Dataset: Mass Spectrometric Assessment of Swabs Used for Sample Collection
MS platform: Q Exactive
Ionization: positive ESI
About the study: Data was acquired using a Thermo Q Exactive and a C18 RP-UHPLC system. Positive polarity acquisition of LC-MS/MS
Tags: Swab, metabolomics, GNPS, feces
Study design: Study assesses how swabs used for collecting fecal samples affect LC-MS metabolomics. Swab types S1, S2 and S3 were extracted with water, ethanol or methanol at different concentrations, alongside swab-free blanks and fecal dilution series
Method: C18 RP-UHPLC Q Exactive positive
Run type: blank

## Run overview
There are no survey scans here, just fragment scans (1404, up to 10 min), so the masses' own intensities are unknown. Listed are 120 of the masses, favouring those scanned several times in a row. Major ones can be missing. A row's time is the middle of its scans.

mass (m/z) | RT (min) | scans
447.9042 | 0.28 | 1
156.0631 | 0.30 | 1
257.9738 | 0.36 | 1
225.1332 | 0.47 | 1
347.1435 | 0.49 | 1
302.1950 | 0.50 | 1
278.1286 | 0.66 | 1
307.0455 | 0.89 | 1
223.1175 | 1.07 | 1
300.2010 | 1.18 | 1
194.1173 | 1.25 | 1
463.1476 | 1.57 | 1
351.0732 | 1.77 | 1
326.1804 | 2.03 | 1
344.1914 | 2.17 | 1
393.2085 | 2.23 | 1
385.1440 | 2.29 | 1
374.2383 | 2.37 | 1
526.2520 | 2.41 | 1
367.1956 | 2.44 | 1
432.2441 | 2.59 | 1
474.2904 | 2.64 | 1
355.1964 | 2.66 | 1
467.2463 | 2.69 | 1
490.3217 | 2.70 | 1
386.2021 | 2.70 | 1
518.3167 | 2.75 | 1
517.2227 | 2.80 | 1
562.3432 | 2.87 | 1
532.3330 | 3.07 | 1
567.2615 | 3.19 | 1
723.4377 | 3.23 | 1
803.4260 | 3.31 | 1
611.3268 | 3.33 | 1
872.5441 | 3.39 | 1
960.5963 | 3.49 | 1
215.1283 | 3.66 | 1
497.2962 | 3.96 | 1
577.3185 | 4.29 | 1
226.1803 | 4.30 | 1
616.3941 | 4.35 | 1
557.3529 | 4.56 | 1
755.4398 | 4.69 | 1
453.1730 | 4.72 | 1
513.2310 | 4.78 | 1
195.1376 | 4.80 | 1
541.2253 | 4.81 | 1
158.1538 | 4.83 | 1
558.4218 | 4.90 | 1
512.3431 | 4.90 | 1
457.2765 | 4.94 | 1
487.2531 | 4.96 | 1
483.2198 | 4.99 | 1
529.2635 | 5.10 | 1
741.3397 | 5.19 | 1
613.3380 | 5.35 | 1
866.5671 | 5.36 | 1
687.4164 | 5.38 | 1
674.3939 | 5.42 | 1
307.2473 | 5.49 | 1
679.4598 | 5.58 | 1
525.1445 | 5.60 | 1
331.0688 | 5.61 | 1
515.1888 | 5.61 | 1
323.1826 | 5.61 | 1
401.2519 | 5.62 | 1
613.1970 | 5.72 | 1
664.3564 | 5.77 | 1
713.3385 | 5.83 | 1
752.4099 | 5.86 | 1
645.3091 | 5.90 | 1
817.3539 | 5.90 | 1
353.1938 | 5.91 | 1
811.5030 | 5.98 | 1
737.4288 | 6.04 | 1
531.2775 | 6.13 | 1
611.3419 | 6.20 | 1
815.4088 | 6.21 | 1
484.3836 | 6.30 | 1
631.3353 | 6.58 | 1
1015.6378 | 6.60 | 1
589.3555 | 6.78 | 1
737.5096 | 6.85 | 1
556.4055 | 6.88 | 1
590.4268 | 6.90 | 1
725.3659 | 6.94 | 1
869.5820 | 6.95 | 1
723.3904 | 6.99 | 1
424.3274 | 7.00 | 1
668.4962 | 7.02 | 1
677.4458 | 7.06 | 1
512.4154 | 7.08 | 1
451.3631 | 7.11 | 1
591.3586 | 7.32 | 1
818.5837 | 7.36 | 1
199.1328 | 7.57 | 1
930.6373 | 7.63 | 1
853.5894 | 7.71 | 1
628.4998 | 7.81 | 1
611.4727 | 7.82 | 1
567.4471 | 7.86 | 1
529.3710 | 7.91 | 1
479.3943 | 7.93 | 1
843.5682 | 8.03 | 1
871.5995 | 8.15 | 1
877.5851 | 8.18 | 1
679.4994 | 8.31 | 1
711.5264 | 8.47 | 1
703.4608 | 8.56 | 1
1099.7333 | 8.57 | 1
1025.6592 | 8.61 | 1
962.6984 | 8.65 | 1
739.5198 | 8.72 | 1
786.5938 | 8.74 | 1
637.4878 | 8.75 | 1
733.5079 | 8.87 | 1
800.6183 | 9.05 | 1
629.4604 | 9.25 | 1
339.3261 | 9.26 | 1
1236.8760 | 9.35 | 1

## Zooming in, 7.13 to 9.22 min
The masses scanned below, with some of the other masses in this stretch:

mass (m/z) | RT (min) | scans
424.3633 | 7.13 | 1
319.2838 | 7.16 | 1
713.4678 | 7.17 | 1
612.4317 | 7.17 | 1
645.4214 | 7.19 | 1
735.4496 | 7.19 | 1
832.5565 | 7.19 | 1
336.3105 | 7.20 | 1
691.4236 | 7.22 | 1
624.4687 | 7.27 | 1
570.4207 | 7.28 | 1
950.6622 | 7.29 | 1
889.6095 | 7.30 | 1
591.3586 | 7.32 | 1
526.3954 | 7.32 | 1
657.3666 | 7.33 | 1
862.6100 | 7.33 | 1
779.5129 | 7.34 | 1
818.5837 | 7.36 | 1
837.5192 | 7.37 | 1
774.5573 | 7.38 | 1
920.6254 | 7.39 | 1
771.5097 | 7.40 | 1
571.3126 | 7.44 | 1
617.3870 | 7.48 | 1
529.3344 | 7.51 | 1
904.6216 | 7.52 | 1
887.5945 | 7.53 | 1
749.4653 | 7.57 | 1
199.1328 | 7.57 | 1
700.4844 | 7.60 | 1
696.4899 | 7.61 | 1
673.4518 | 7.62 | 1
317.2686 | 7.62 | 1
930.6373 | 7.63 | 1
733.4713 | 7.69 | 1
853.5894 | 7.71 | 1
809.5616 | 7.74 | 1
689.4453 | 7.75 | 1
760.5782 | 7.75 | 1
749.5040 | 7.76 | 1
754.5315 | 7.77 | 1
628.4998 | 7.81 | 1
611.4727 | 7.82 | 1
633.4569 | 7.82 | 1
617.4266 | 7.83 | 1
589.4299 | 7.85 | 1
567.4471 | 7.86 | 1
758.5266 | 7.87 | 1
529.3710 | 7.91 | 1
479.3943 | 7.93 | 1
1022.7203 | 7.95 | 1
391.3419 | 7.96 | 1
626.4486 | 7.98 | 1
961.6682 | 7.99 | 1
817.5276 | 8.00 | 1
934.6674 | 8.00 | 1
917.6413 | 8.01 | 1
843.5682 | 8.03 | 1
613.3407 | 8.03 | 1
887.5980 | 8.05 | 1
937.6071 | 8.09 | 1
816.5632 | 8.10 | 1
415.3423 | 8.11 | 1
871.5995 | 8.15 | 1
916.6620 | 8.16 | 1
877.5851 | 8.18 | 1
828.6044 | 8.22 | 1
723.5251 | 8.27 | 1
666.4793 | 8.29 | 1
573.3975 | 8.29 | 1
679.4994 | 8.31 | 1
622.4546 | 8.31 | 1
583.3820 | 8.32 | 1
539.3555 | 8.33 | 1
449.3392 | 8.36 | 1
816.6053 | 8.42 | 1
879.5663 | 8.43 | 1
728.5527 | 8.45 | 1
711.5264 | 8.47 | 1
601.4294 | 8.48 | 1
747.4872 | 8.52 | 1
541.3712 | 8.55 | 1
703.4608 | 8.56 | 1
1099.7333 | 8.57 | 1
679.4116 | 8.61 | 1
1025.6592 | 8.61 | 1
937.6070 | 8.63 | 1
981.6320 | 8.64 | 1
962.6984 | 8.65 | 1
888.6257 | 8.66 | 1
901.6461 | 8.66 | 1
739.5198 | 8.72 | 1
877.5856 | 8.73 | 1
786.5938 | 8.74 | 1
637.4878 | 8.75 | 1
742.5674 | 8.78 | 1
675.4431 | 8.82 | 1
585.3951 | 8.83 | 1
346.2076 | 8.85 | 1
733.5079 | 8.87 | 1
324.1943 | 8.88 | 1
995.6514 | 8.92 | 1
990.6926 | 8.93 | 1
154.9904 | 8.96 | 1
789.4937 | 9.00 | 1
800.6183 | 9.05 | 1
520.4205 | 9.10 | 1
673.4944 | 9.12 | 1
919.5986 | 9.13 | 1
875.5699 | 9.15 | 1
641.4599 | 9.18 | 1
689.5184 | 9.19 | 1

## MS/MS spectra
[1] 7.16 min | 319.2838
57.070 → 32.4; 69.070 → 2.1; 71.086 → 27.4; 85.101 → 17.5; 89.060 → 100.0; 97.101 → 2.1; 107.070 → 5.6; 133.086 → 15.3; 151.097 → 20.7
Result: Putatively Triethylene Glycol Monododecyl Ether (C18H38O4, [M+H]+): C(CCCCCCCCCCC)OCCOCCOCCO Chain isomers are possible.

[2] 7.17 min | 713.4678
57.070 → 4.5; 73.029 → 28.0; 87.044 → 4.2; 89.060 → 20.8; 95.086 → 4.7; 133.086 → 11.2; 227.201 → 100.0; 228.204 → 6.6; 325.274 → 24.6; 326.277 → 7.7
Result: Tentatively CCCCCCCCCCCC(=O)OCCOCCOCCOCCOCCOCCOCCOCCOCCOCCOCCC(=O)O or a related isomer (C35H68O14, [M+H]+).
Possible structures for C35H68O14 [M+H]+ (probability): CCCCCCCCCCCC(=O)OCCOCCOCCOCCOCCOCCOCCOCCOCCOCCOCCC(=O)O 0.27; CCCCCCCCCCCC(=O)OCCOCCOCCOCCOCCOCCOCCOCCOCCOCCOCC(=O)OC 0.04; none of these 0.69

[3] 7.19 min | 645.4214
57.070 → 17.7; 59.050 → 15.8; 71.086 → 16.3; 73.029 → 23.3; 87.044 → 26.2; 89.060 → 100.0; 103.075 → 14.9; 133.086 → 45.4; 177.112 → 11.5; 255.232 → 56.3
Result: Low-mass fragments fit 89.060 C4H9O2+, 87.044 C4H7O2+, 73.029 C3H5O2+, 71.086 C5H11+, 57.070 C4H9+. Often a marker: 89.060 (polyethylene glycol unit); isomers are possible. Candidate ion formulas, none certain: C34H61O11+, score 0.63. Top candidate: [M+H]+ of C34H60O11.

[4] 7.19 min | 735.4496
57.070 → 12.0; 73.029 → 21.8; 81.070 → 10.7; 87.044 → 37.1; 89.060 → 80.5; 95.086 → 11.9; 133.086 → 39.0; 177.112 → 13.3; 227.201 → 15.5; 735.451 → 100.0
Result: Comes out with scan 2, and together they fit one molecule, C35H68O14, as [M+H]+ there and [M+Na]+ here. Tentatively CCCCCCCCCCCC(=O)OCCOCCOCCOCCOCCOCCOCCOCCOCCOCCOCCC(=O)O or a related isomer (C35H68O14, [M+Na]+). This ion alone may not settle the call.

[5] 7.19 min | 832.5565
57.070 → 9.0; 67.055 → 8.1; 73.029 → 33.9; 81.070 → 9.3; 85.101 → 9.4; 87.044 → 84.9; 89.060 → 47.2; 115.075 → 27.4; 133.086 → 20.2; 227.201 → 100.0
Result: Low-mass fragments fit 115.075 C6H11O2+, 89.060 C4H9O2+, 87.044 C4H7O2+, 85.101 C6H13+, 73.029 C3H5O2+. Often a marker: 89.060 (polyethylene glycol unit); isomers are possible.

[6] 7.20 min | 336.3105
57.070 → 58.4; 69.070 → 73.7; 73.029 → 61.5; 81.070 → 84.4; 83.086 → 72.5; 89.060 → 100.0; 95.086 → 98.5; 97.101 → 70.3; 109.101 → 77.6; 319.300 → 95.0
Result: Elutes with scan 1, and together they fit one molecule, C18H38O4, as [M+H]+ there and [M+NH4]+ here. So this ion is probably C18H42NO4+.

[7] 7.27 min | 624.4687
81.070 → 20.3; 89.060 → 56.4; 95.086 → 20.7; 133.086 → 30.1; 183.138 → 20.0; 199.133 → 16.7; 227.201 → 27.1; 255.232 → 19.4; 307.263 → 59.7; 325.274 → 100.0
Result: Likely formula C32H62O10 ([M+NH4]+, ion C32H66NO10+).
Possible structures for C32H62O10 [M+NH4]+ (probability): CCCCCCC(O)CC=CCCCCCCCC(=O)OCCOCCOCCOCCOCCOCCOCCO (in silico) 0.10; none of these 0.90

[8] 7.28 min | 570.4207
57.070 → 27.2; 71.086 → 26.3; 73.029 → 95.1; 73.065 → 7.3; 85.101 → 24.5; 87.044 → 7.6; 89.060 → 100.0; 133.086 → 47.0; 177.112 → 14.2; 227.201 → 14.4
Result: Likely formula C28H56O10 ([M+NH4]+, ion C28H60NO10+).
Possible structures for C28H56O10 [M+NH4]+ (probability): CCCCCCCCCCCC(=O)OCCOCCOCCOCCOCCOCCOCCOCCO 0.25; none of these 0.75

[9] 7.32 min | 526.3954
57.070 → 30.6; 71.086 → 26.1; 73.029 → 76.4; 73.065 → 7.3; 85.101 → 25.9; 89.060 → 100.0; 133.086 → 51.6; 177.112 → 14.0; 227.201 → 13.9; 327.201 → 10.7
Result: Likely formula C26H52O9 ([M+NH4]+, ion C26H56NO9+).
Possible structures for C26H52O9 [M+NH4]+ (probability): CCCCCCCCCCCOCCOCCOCCOCCOCCOCCOCCOC=O (in silico) 0.09; CCCCCCCCCCCC(=O)OCCOCCOCCOCCOCCOCCOCCO 0.06; none of these 0.85

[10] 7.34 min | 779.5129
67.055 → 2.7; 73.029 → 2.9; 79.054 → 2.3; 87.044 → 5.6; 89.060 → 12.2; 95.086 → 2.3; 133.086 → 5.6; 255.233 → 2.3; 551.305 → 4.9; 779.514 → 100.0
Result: Tentatively CCCCCCCCCCCCCC(=O)OCCOCCOCCOCCOCCOCCOCCOCCOCCOCCOCCOCCO or a related isomer (C38H76O14, [M+Na]+). This ion alone may not settle the call.

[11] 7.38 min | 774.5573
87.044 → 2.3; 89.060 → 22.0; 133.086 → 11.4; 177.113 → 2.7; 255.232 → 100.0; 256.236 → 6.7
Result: Comes out with scan 10, and the two masses fit one molecule, C38H76O14, as [M+Na]+ there and [M+NH4]+ here. Likely CCCCCCCCCCCCCC(=O)OCCOCCOCCOCCOCCOCCOCCOCCOCCOCCOCCOCCO or a close isomer (C38H76O14, [M+NH4]+).

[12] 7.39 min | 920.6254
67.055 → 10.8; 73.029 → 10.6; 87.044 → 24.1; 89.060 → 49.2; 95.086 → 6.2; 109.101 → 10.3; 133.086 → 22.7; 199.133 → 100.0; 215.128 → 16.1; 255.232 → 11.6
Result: Low-mass fragments fit 109.101 C8H13+, 89.060 C4H9O2+, 87.044 C4H7O2+, 73.029 C3H5O2+, 67.055 C5H7+. Often a marker: 89.060 (polyethylene glycol unit); isomers are possible.

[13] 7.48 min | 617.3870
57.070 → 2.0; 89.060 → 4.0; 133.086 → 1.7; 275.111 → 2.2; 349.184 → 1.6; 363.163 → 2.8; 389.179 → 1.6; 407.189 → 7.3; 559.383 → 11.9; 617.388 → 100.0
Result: Likely formula C30H58O11 ([M+Na]+, ion C30H58NaO11+).
Possible structures for C30H58O11 [M+Na]+ (probability): CCCCCCCCCCCCCC(=O)OCCOCCOCCOCCOCCOCCOCCOCC(=O)O (in silico) 0.22; none of these 0.78

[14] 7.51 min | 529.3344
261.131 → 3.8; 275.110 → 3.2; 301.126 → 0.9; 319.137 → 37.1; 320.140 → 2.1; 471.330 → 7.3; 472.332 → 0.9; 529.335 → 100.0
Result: Likely formula C26H50O9 ([M+Na]+, ion C26H50NaO9+).
Possible structures for C26H50O9 [M+Na]+ (probability): CCCCCCCCCCCCCC(=O)OCCOCCOCCOCCOCCOCC(=O)O (in silico) 0.21; none of these 0.79

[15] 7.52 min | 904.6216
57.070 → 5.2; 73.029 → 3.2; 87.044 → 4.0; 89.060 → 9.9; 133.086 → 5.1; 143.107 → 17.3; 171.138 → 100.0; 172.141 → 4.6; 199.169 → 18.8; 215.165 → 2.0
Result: Likely formula C44H86O17 ([M+NH4]+, ion C44H90NO17+).

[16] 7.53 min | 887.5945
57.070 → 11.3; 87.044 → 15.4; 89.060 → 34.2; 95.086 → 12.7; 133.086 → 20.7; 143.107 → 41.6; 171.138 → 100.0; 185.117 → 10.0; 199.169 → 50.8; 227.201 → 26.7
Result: Appears at about the same time as scan 15, and the two masses fit one molecule, C44H86O17, as [M+NH4]+ there and [M+H]+ here. So this ion is probably C44H87O17+.

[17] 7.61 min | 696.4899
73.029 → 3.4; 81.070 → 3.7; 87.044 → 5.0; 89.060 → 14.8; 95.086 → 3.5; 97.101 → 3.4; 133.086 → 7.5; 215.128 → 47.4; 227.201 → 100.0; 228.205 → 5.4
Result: Likely formula C35H66O12 ([M+NH4]+, ion C35H70NO12+).
Possible structures for C35H66O12 [M+NH4]+ (probability): CCCCCCCCCCCC(=O)OCCOCCOCCOCCOCCOCCOCCOC(=O)CCCCCCCC(=O)O (in silico) 0.14; C#CCOCCOCCOCCOCCOCCOCCOCCOCCOCCOCCOC(=O)CCCCCCCCCCC 0.04; none of these 0.82

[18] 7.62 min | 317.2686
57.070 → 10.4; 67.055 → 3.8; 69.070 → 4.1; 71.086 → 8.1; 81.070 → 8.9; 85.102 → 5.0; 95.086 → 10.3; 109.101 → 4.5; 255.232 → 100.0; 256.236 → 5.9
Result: Likely formula C18H36O4 ([M+H]+, ion C18H37O4+).
Possible structures for C18H36O4 [M+H]+ (probability): 2-(2-hydroxyethoxy)ethyl tetradecanoate, CCCCCCCCCCCCCC(=O)OCCOCCO 0.26; none of these 0.74

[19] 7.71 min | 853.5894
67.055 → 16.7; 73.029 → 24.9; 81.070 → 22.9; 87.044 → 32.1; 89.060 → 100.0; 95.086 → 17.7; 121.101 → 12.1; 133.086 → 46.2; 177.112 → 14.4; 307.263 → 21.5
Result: Ion formula probably C42H86NaO15+. This ion alone may not settle the call.

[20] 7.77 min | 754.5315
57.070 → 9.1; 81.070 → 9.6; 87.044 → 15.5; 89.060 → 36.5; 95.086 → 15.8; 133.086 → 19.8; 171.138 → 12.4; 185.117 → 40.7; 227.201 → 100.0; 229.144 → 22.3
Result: Likely formula C38H72O13 ([M+NH4]+, ion C38H76NO13+).
Possible structures for C38H72O13 [M+NH4]+ (probability): CCCCCCCCCCCC(=O)OCCOCCOCCOCCOCCOCCOCCOCCOC(=O)CCCCCCCCC(=O)O (in silico) 0.18; none of these 0.82

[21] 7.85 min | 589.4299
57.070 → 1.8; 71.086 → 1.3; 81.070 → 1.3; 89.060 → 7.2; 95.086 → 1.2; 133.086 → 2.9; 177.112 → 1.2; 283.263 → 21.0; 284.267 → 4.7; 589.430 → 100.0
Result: Likely formula C30H62O9 ([M+Na]+, ion C30H62NaO9+). This ion alone may not settle the call.

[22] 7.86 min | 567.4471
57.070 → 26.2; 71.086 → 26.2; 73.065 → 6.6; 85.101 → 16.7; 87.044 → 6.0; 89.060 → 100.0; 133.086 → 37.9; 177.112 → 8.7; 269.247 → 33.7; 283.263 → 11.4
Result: Comes out with scan 21, and the two masses fit one molecule, C30H62O9, as [M+Na]+ there and [M+H]+ here. Tentatively CCCCCCCCCCCCCCOCCOCCOCCOCCOCCOCCOCCOCCO or a related isomer (C30H62O9, [M+H]+).

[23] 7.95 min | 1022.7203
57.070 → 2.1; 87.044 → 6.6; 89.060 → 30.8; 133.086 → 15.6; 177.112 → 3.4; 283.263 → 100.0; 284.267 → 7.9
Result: Likely formula C50H100O19 ([M+NH4]+, ion C50H104NO19+).
Possible structures for C50H100O19 [M+NH4]+ (probability): CCCCCCCCCCCCCCCC(=O)OCCOCCOCCOCCOCCOCCOCCOCCOCCOCCOCCOCCOCCOCCOCCOCCOCCO (in silico) 0.18; none of these 0.82

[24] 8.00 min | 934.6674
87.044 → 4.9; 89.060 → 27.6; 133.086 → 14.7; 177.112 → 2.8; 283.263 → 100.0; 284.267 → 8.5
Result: Likely CCCCCCCCCCCCCCCC(=O)OCCOCCOCCOCCOCCOCCOCCOCCOCCOCCOCCOCCOCCOCCOCCO or a close isomer (C46H92O17, [M+NH4]+). Class: Fatty Acyls.

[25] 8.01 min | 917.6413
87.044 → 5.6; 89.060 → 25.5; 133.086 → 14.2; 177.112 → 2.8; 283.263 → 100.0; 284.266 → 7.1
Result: Appears at about the same time as scan 24, and the two masses fit one molecule, C46H92O17, as [M+NH4]+ there and [M+H]+ here. That would make the ion C46H93O17+.

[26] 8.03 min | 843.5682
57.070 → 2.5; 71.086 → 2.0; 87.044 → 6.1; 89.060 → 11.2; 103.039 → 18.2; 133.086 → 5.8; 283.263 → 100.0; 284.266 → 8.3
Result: The ion is C42H83O16+. This ion alone may not settle the call.

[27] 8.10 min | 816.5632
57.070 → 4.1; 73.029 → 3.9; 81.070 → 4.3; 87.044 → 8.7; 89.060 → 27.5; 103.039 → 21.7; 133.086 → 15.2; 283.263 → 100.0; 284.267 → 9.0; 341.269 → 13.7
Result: Likely formula C40H78O15 ([M+NH4]+, ion C40H82NO15+).
Possible structures for C40H78O15 [M+NH4]+ (probability): CCCCCCCCCCCCCCCC(=O)OCCOCCOCCOCCOCCOCCOCCOCCOCCOCCOCCOCC(=O)O 0.49; none of these 0.51

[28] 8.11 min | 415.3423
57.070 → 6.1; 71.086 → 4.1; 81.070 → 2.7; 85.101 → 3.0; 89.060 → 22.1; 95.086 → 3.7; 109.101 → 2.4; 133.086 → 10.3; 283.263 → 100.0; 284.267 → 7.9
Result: Ion formula probably C24H47O5+.

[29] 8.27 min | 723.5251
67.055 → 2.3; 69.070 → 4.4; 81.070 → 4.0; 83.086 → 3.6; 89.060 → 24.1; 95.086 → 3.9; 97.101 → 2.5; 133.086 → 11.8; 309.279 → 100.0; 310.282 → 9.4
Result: The ion is C38H75O12+.

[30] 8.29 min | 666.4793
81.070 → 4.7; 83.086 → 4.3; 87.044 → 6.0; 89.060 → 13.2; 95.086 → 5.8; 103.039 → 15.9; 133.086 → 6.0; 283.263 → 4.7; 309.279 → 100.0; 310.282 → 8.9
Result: Likely formula C34H64O11 ([M+NH4]+, ion C34H68NO11+).
Possible structures for C34H64O11 [M+NH4]+ (probability): CCCCCCCCC=CCCCCCCCC(=O)OCCOCCOCCOCCOCCOCCOCCOCC(=O)O (in silico) 0.10; CCCCCCCCC=CCCCCCCCC(=O)OCCOCCOCC(OCCO)C1OCC(OCCO)C1OCCO 0.05; CCCCCCCCC=CCCCCCCCC(=O)OCCOCC(OCCO)C1OCC(OCCOCCO)C1OCCO 0.05; none of these 0.80

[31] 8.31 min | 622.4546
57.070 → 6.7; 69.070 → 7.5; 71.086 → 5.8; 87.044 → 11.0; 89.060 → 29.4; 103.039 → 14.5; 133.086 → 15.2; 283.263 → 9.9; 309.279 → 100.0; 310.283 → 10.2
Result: Tentatively Tween 80, CCCCCCCCC=CCCCCCCCC(=O)OCCOCC(OCCO)C1OCC(OCCO)C1OCCO or a related isomer (C32H60O10, [M+NH4]+).
Possible structures for C32H60O10 [M+NH4]+ (probability): Tween 80, CCCCCCCCC=CCCCCCCCC(=O)OCCOCC(OCCO)C1OCC(OCCO)C1OCCO 0.18; none of these 0.82

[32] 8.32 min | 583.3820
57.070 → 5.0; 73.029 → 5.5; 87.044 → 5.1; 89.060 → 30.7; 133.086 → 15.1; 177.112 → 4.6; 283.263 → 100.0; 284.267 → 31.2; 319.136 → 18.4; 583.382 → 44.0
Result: Likely formula C30H56O9 ([M+Na]+, ion C30H56NaO9+).
Possible structures for C30H56O9 [M+Na]+ (probability): CCCCCCCCC=CCCCCCCCC(=O)OCCOCCOCCOCCOCCOCC(=O)O (in silico) 0.21; none of these 0.79

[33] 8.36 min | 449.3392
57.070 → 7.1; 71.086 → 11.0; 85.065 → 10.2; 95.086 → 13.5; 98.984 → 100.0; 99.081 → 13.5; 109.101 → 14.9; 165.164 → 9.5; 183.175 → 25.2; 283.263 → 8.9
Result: The ion is C29H46NaO2+. This ion alone may not settle the call.

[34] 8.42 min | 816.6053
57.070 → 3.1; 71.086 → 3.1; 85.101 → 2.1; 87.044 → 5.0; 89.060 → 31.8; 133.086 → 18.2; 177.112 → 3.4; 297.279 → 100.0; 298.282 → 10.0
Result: Likely formula C41H82O14 ([M+NH4]+, ion C41H86NO14+).
Possible structures for C41H82O14 [M+NH4]+ (probability): CCCCCCCCCCCCCCCCC(=O)OCCOCCOCCOCCOCCOCCOCCOCCOCCOCCOCCOCCO (in silico) 0.19; none of these 0.81

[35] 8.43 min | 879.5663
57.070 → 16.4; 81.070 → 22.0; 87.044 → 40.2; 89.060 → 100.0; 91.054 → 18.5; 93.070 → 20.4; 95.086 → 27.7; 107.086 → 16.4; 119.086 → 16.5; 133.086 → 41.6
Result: Low-mass fragments fit 95.086 C7H11+, 93.070 C7H9+, 89.060 C4H9O2+, 87.044 C4H7O2+, 81.070 C6H9+. Often a marker: 89.060 (polyethylene glycol unit); isomers are possible.

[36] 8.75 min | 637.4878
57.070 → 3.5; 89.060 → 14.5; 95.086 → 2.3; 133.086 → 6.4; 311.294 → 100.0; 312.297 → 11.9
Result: Tentatively CCCCCCCCCCCCCCCCCC(=O)OCCOCCOCCOCCOCCOCCOCCOCCO or a related isomer (C34H68O10, [M+H]+). Class: Fatty Acyls.

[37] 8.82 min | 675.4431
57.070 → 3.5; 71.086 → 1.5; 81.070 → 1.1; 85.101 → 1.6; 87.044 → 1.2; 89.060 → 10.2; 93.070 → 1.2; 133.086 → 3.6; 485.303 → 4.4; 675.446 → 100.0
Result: Appears at about the same time as scan 36, and together they fit one molecule, C34H68O10, as [M+H]+ there and [M+K]+ here. Going by this scan only: Low-mass fragments fit 93.070 C7H9+, 89.060 C4H9O2+, 85.101 C6H13+, 71.086 C5H11+, 57.070 C4H9+. Often a marker: 89.060 (polyethylene glycol unit); isomers are possible.

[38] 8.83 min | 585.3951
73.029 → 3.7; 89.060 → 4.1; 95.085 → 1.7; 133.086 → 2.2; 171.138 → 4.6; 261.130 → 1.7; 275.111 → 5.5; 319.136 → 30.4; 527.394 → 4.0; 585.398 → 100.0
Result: Tentatively CCCCCCCCCCCCCCCCCC(=O)OCCOCCOCCOCCOCCOCC(=O)O or a related isomer (C30H58O9, [M+Na]+). This scan alone may not settle the call.

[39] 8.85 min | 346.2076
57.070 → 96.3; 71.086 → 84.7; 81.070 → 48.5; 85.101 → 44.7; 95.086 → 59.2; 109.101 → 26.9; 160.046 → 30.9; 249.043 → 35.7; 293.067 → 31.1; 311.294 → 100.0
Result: Low-mass fragments fit 95.086 C7H11+, 85.101 C6H13+, 81.070 C6H9+, 71.086 C5H11+, 57.070 C4H9+.

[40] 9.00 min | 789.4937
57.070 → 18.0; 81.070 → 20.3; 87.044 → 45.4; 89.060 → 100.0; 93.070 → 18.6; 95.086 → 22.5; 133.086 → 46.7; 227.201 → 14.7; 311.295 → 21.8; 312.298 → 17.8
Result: Low-mass fragments fit 95.086 C7H11+, 93.070 C7H9+, 89.060 C4H9O2+, 87.044 C4H7O2+, 81.070 C6H9+. Often a marker: 89.060 (polyethylene glycol unit); isomers are possible.

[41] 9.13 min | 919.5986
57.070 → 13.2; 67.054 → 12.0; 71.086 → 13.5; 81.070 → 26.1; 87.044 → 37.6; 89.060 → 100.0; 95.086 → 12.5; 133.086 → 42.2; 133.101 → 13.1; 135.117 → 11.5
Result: Low-mass fragments fit 89.060 C4H9O2+, 87.044 C4H7O2+, 81.070 C6H9+, 71.086 C5H11+, 57.070 C4H9+. Often a marker: 89.060 (polyethylene glycol unit); isomers are possible.

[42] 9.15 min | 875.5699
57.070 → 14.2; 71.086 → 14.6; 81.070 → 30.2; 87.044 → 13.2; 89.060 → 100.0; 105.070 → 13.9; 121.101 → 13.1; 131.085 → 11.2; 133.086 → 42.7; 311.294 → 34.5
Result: Low-mass fragments fit 105.070 C8H9+, 89.060 C4H9O2+, 81.070 C6H9+, 71.086 C5H11+, 57.070 C4H9+. Often a marker: 89.060 (polyethylene glycol unit); isomers are possible.

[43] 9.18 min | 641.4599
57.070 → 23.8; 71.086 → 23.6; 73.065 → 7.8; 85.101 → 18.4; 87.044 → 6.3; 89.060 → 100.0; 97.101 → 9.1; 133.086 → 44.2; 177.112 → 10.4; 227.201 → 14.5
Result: Low-mass fragments fit 97.101 C7H13+, 89.060 C4H9O2+, 85.101 C6H13+, 71.086 C5H11+, 57.070 C4H9+. Often a marker: 89.060 (polyethylene glycol unit); isomers are possible. Candidate ion formulas, none certain: C36H65O9+, score 0.21.

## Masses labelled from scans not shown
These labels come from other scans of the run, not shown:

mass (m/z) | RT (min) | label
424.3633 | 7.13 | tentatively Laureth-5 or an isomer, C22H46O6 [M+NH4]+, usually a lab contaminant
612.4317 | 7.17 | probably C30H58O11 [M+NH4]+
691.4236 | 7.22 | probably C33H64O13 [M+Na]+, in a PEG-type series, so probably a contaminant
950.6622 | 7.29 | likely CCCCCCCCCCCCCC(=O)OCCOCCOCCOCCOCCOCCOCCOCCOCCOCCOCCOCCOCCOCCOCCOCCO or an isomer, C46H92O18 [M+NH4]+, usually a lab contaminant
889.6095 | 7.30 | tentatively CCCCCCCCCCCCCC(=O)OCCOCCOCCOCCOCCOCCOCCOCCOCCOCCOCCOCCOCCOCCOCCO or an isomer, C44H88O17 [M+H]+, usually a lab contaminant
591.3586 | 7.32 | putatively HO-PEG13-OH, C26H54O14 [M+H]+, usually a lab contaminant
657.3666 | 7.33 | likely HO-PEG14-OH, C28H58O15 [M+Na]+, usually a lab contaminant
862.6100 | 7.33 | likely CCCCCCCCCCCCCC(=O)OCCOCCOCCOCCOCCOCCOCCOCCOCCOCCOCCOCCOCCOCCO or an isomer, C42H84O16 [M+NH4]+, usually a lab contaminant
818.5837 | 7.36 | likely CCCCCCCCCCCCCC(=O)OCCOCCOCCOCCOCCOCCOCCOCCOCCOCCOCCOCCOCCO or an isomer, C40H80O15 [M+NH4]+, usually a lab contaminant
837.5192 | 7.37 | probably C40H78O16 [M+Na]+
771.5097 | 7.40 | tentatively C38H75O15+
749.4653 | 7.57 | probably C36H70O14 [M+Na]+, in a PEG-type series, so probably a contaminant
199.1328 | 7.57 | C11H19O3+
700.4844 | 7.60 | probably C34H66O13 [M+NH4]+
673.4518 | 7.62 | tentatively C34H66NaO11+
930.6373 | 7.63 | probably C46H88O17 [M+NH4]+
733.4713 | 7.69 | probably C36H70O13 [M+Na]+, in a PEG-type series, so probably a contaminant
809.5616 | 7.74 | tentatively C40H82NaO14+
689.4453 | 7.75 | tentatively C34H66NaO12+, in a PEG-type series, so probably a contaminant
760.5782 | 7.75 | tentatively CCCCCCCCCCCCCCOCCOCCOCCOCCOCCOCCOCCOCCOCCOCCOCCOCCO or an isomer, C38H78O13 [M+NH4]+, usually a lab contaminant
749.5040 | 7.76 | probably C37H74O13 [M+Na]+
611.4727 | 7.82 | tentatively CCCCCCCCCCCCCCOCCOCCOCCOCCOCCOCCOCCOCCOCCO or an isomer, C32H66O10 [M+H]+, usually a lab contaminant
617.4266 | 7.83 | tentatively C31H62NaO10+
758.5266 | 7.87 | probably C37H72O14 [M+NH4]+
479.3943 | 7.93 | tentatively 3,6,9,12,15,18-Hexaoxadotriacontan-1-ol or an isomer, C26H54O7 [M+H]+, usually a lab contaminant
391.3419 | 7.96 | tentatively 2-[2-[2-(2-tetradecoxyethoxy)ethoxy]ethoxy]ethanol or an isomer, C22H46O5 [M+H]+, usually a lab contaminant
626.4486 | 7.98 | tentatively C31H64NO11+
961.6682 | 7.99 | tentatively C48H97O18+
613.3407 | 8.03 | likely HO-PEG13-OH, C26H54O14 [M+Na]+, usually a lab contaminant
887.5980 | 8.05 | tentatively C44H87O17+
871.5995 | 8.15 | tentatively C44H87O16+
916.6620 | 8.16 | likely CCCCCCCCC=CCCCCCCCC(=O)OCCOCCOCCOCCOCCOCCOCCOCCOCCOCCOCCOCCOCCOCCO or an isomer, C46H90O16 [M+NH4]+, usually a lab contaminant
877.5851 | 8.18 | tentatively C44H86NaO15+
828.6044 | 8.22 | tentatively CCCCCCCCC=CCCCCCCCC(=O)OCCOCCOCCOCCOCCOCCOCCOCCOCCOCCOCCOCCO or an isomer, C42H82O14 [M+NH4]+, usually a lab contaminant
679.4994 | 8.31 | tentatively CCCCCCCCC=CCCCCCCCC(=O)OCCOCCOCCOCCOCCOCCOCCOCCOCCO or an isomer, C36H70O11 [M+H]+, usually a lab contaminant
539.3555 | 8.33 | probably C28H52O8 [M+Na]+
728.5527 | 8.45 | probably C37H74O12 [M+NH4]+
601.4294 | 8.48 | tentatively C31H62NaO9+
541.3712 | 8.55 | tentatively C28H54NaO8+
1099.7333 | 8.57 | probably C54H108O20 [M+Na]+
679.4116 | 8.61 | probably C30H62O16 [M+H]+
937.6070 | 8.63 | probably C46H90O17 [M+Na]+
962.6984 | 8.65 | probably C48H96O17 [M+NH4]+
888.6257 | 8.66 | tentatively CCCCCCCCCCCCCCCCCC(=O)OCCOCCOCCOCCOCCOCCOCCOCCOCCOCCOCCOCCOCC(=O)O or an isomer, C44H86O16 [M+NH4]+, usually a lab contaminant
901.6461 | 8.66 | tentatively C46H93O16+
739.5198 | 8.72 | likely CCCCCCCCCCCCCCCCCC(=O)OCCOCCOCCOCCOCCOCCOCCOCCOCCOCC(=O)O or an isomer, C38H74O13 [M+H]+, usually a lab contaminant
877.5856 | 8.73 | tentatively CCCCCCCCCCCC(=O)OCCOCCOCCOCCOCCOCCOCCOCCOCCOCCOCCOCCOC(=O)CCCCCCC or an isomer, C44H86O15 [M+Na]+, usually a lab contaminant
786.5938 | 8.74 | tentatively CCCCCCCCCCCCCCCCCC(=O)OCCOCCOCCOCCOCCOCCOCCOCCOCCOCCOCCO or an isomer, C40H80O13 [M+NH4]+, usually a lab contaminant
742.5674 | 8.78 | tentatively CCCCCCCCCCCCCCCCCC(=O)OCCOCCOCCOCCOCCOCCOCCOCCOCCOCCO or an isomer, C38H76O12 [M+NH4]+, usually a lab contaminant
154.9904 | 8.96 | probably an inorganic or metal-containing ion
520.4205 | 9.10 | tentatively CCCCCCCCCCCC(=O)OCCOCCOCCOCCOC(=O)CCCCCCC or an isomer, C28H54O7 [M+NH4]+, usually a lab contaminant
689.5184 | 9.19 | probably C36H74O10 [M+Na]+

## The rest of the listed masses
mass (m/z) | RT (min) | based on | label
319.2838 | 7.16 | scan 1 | putatively Triethylene Glycol Monododecyl Ether or an isomer, C18H38O4 [M+H]+, usually a lab contaminant
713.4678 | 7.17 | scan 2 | tentatively CCCCCCCCCCCC(=O)OCCOCCOCCOCCOCCOCCOCCOCCOCCOCCOCCC(=O)O or an isomer, C35H68O14 [M+H]+, usually a lab contaminant
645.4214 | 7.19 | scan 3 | no label
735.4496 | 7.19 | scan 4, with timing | probably [M+Na]+ of the molecule that gives 713.4678 (C35H68O14), usually a lab contaminant
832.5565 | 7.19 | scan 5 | no label
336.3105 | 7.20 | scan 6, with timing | probably [M+NH4]+ of the molecule that gives 319.2838 (putatively Triethylene Glycol Monododecyl Ether or an isomer), usually a lab contaminant
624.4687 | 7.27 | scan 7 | probably C32H62O10 [M+NH4]+
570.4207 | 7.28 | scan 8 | probably C28H56O10 [M+NH4]+
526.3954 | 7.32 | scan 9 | probably C26H52O9 [M+NH4]+
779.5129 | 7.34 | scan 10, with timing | probably [M+Na]+ of the molecule that gives 774.5573 (C38H76O14), usually a lab contaminant
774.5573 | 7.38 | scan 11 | likely CCCCCCCCCCCCCC(=O)OCCOCCOCCOCCOCCOCCOCCOCCOCCOCCOCCOCCO or an isomer, C38H76O14 [M+NH4]+, usually a lab contaminant
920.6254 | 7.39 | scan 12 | no label
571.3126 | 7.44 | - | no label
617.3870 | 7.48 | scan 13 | probably C30H58O11 [M+Na]+, in a PEG-type series, so probably a contaminant
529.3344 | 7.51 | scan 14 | probably C26H50O9 [M+Na]+, in a PEG-type series, so probably a contaminant
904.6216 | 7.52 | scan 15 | probably C44H86O17 [M+NH4]+
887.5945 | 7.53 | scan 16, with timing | probably [M+H]+ of the molecule that gives 904.6216 (C44H86O17)
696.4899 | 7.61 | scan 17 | probably C35H66O12 [M+NH4]+
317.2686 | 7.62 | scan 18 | probably C18H36O4 [M+H]+
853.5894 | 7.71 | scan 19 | tentatively C42H86NaO15+
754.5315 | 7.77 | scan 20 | probably C38H72O13 [M+NH4]+
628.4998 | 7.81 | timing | probably [M+NH4]+ of the molecule that gives 611.4727 (tentatively CCCCCCCCCCCCCCOCCOCCOCCOCCOCCOCCOCCOCCOCCO or an isomer), usually a lab contaminant
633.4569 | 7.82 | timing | probably [M+Na]+ of the molecule that gives 611.4727 (tentatively CCCCCCCCCCCCCCOCCOCCOCCOCCOCCOCCOCCOCCOCCO or an isomer), usually a lab contaminant
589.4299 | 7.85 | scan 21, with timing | probably [M+Na]+ of the molecule that gives 567.4471 (tentatively CCCCCCCCCCCCCCOCCOCCOCCOCCOCCOCCOCCOCCO or an isomer), usually a lab contaminant
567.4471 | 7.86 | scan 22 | tentatively CCCCCCCCCCCCCCOCCOCCOCCOCCOCCOCCOCCOCCO or an isomer, C30H62O9 [M+H]+, usually a lab contaminant
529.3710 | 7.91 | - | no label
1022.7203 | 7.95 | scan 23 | probably C50H100O19 [M+NH4]+, in a PEG-type series, so probably a contaminant
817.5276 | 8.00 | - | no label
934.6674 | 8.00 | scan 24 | likely CCCCCCCCCCCCCCCC(=O)OCCOCCOCCOCCOCCOCCOCCOCCOCCOCCOCCOCCOCCOCCOCCO or an isomer, C46H92O17 [M+NH4]+, usually a lab contaminant
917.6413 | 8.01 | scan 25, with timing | probably [M+H]+ of the molecule that gives 934.6674 (C46H92O17), usually a lab contaminant
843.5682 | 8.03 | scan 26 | probably C42H83O16+
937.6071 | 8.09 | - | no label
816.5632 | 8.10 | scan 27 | probably C40H78O15 [M+NH4]+
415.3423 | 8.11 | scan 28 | tentatively C24H47O5+
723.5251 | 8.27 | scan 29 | C38H75O12+
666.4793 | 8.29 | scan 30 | probably C34H64O11 [M+NH4]+
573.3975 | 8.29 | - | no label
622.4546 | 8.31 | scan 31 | tentatively Tween 80 or an isomer, C32H60O10 [M+NH4]+, usually a lab contaminant
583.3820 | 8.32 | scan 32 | probably C30H56O9 [M+Na]+
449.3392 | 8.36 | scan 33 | probably C29H46NaO2+
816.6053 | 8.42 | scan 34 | probably C41H82O14 [M+NH4]+
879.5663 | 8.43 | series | probably a PEG-type polymer or detergent, in a series with steps of C2H4O
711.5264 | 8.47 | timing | probably [M+H]+ of the molecule that gives 728.5527 (C37H74O12)
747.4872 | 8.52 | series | probably a PEG-type polymer or detergent, in a series with steps of C2H4O
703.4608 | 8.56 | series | probably a PEG-type polymer or detergent, in a series with steps of C2H4O
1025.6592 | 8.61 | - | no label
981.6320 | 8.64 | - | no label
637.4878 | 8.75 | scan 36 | tentatively CCCCCCCCCCCCCCCCCC(=O)OCCOCCOCCOCCOCCOCCOCCOCCO or an isomer, C34H68O10 [M+H]+, usually a lab contaminant
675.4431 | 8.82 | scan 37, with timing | probably [M+K]+ of the molecule that gives 637.4878 (C34H68O10), usually a lab contaminant
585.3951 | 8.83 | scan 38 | tentatively CCCCCCCCCCCCCCCCCC(=O)OCCOCCOCCOCCOCCOCC(=O)O or an isomer, C30H58O9 [M+Na]+, usually a lab contaminant
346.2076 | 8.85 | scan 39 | no label
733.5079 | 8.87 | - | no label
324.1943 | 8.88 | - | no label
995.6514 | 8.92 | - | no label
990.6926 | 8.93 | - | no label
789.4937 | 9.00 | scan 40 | no label
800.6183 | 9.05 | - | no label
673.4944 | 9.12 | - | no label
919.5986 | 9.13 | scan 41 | no label
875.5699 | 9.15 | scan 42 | no label
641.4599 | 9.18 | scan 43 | no label

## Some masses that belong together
- At 7.16 min, 2 masses probably come from one molecule, putatively Triethylene Glycol Monododecyl Ether or an isomer (C18H38O4), usually a lab contaminant: 319.2838 [M+H]+ and 336.3105 [M+NH4]+.
- At 7.17 min, 2 masses probably come from one molecule, tentatively CCCCCCCCCCCC(=O)OCCOCCOCCOCCOCCOCCOCCOCCOCCOCCOCCC(=O)O or an isomer (C35H68O14), usually a lab contaminant: 713.4678 [M+H]+ and 735.4496 [M+Na]+.
- At 7.38 min, 2 masses probably come from one molecule, likely CCCCCCCCCCCCCC(=O)OCCOCCOCCOCCOCCOCCOCCOCCOCCOCCOCCOCCO or an isomer (C38H76O14), usually a lab contaminant: 774.5573 [M+NH4]+ and 779.5129 [M+Na]+.
- At 7.52 min, 2 masses probably come from one molecule, C44H86O17: 904.6216 [M+NH4]+ and 887.5945 [M+H]+.
- At 7.82 min, 3 masses probably come from one molecule, tentatively CCCCCCCCCCCCCCOCCOCCOCCOCCOCCOCCOCCOCCOCCO or an isomer (C32H66O10), usually a lab contaminant: 611.4727 [M+H]+, 633.4569 [M+Na]+ and 628.4998 [M+NH4]+.
- At 7.86 min, 2 masses probably come from one molecule, tentatively CCCCCCCCCCCCCCOCCOCCOCCOCCOCCOCCOCCOCCO or an isomer (C30H62O9), usually a lab contaminant: 567.4471 [M+H]+ and 589.4299 [M+Na]+.
- At 8.00 min, 2 masses probably come from one molecule, likely CCCCCCCCCCCCCCCC(=O)OCCOCCOCCOCCOCCOCCOCCOCCOCCOCCOCCOCCOCCOCCOCCO or an isomer (C46H92O17), usually a lab contaminant: 934.6674 [M+NH4]+ and 917.6413 [M+H]+.
- At 8.45 min, 2 masses probably come from one molecule, C37H74O12: 728.5527 [M+NH4]+ and 711.5264 [M+H]+.
- At 8.75 min, 2 masses probably come from one molecule, tentatively CCCCCCCCCCCCCCCCCC(=O)OCCOCCOCCOCCOCCOCCOCCOCCO or an isomer (C34H68O10), usually a lab contaminant: 637.4878 [M+H]+ and 675.4431 [M+K]+.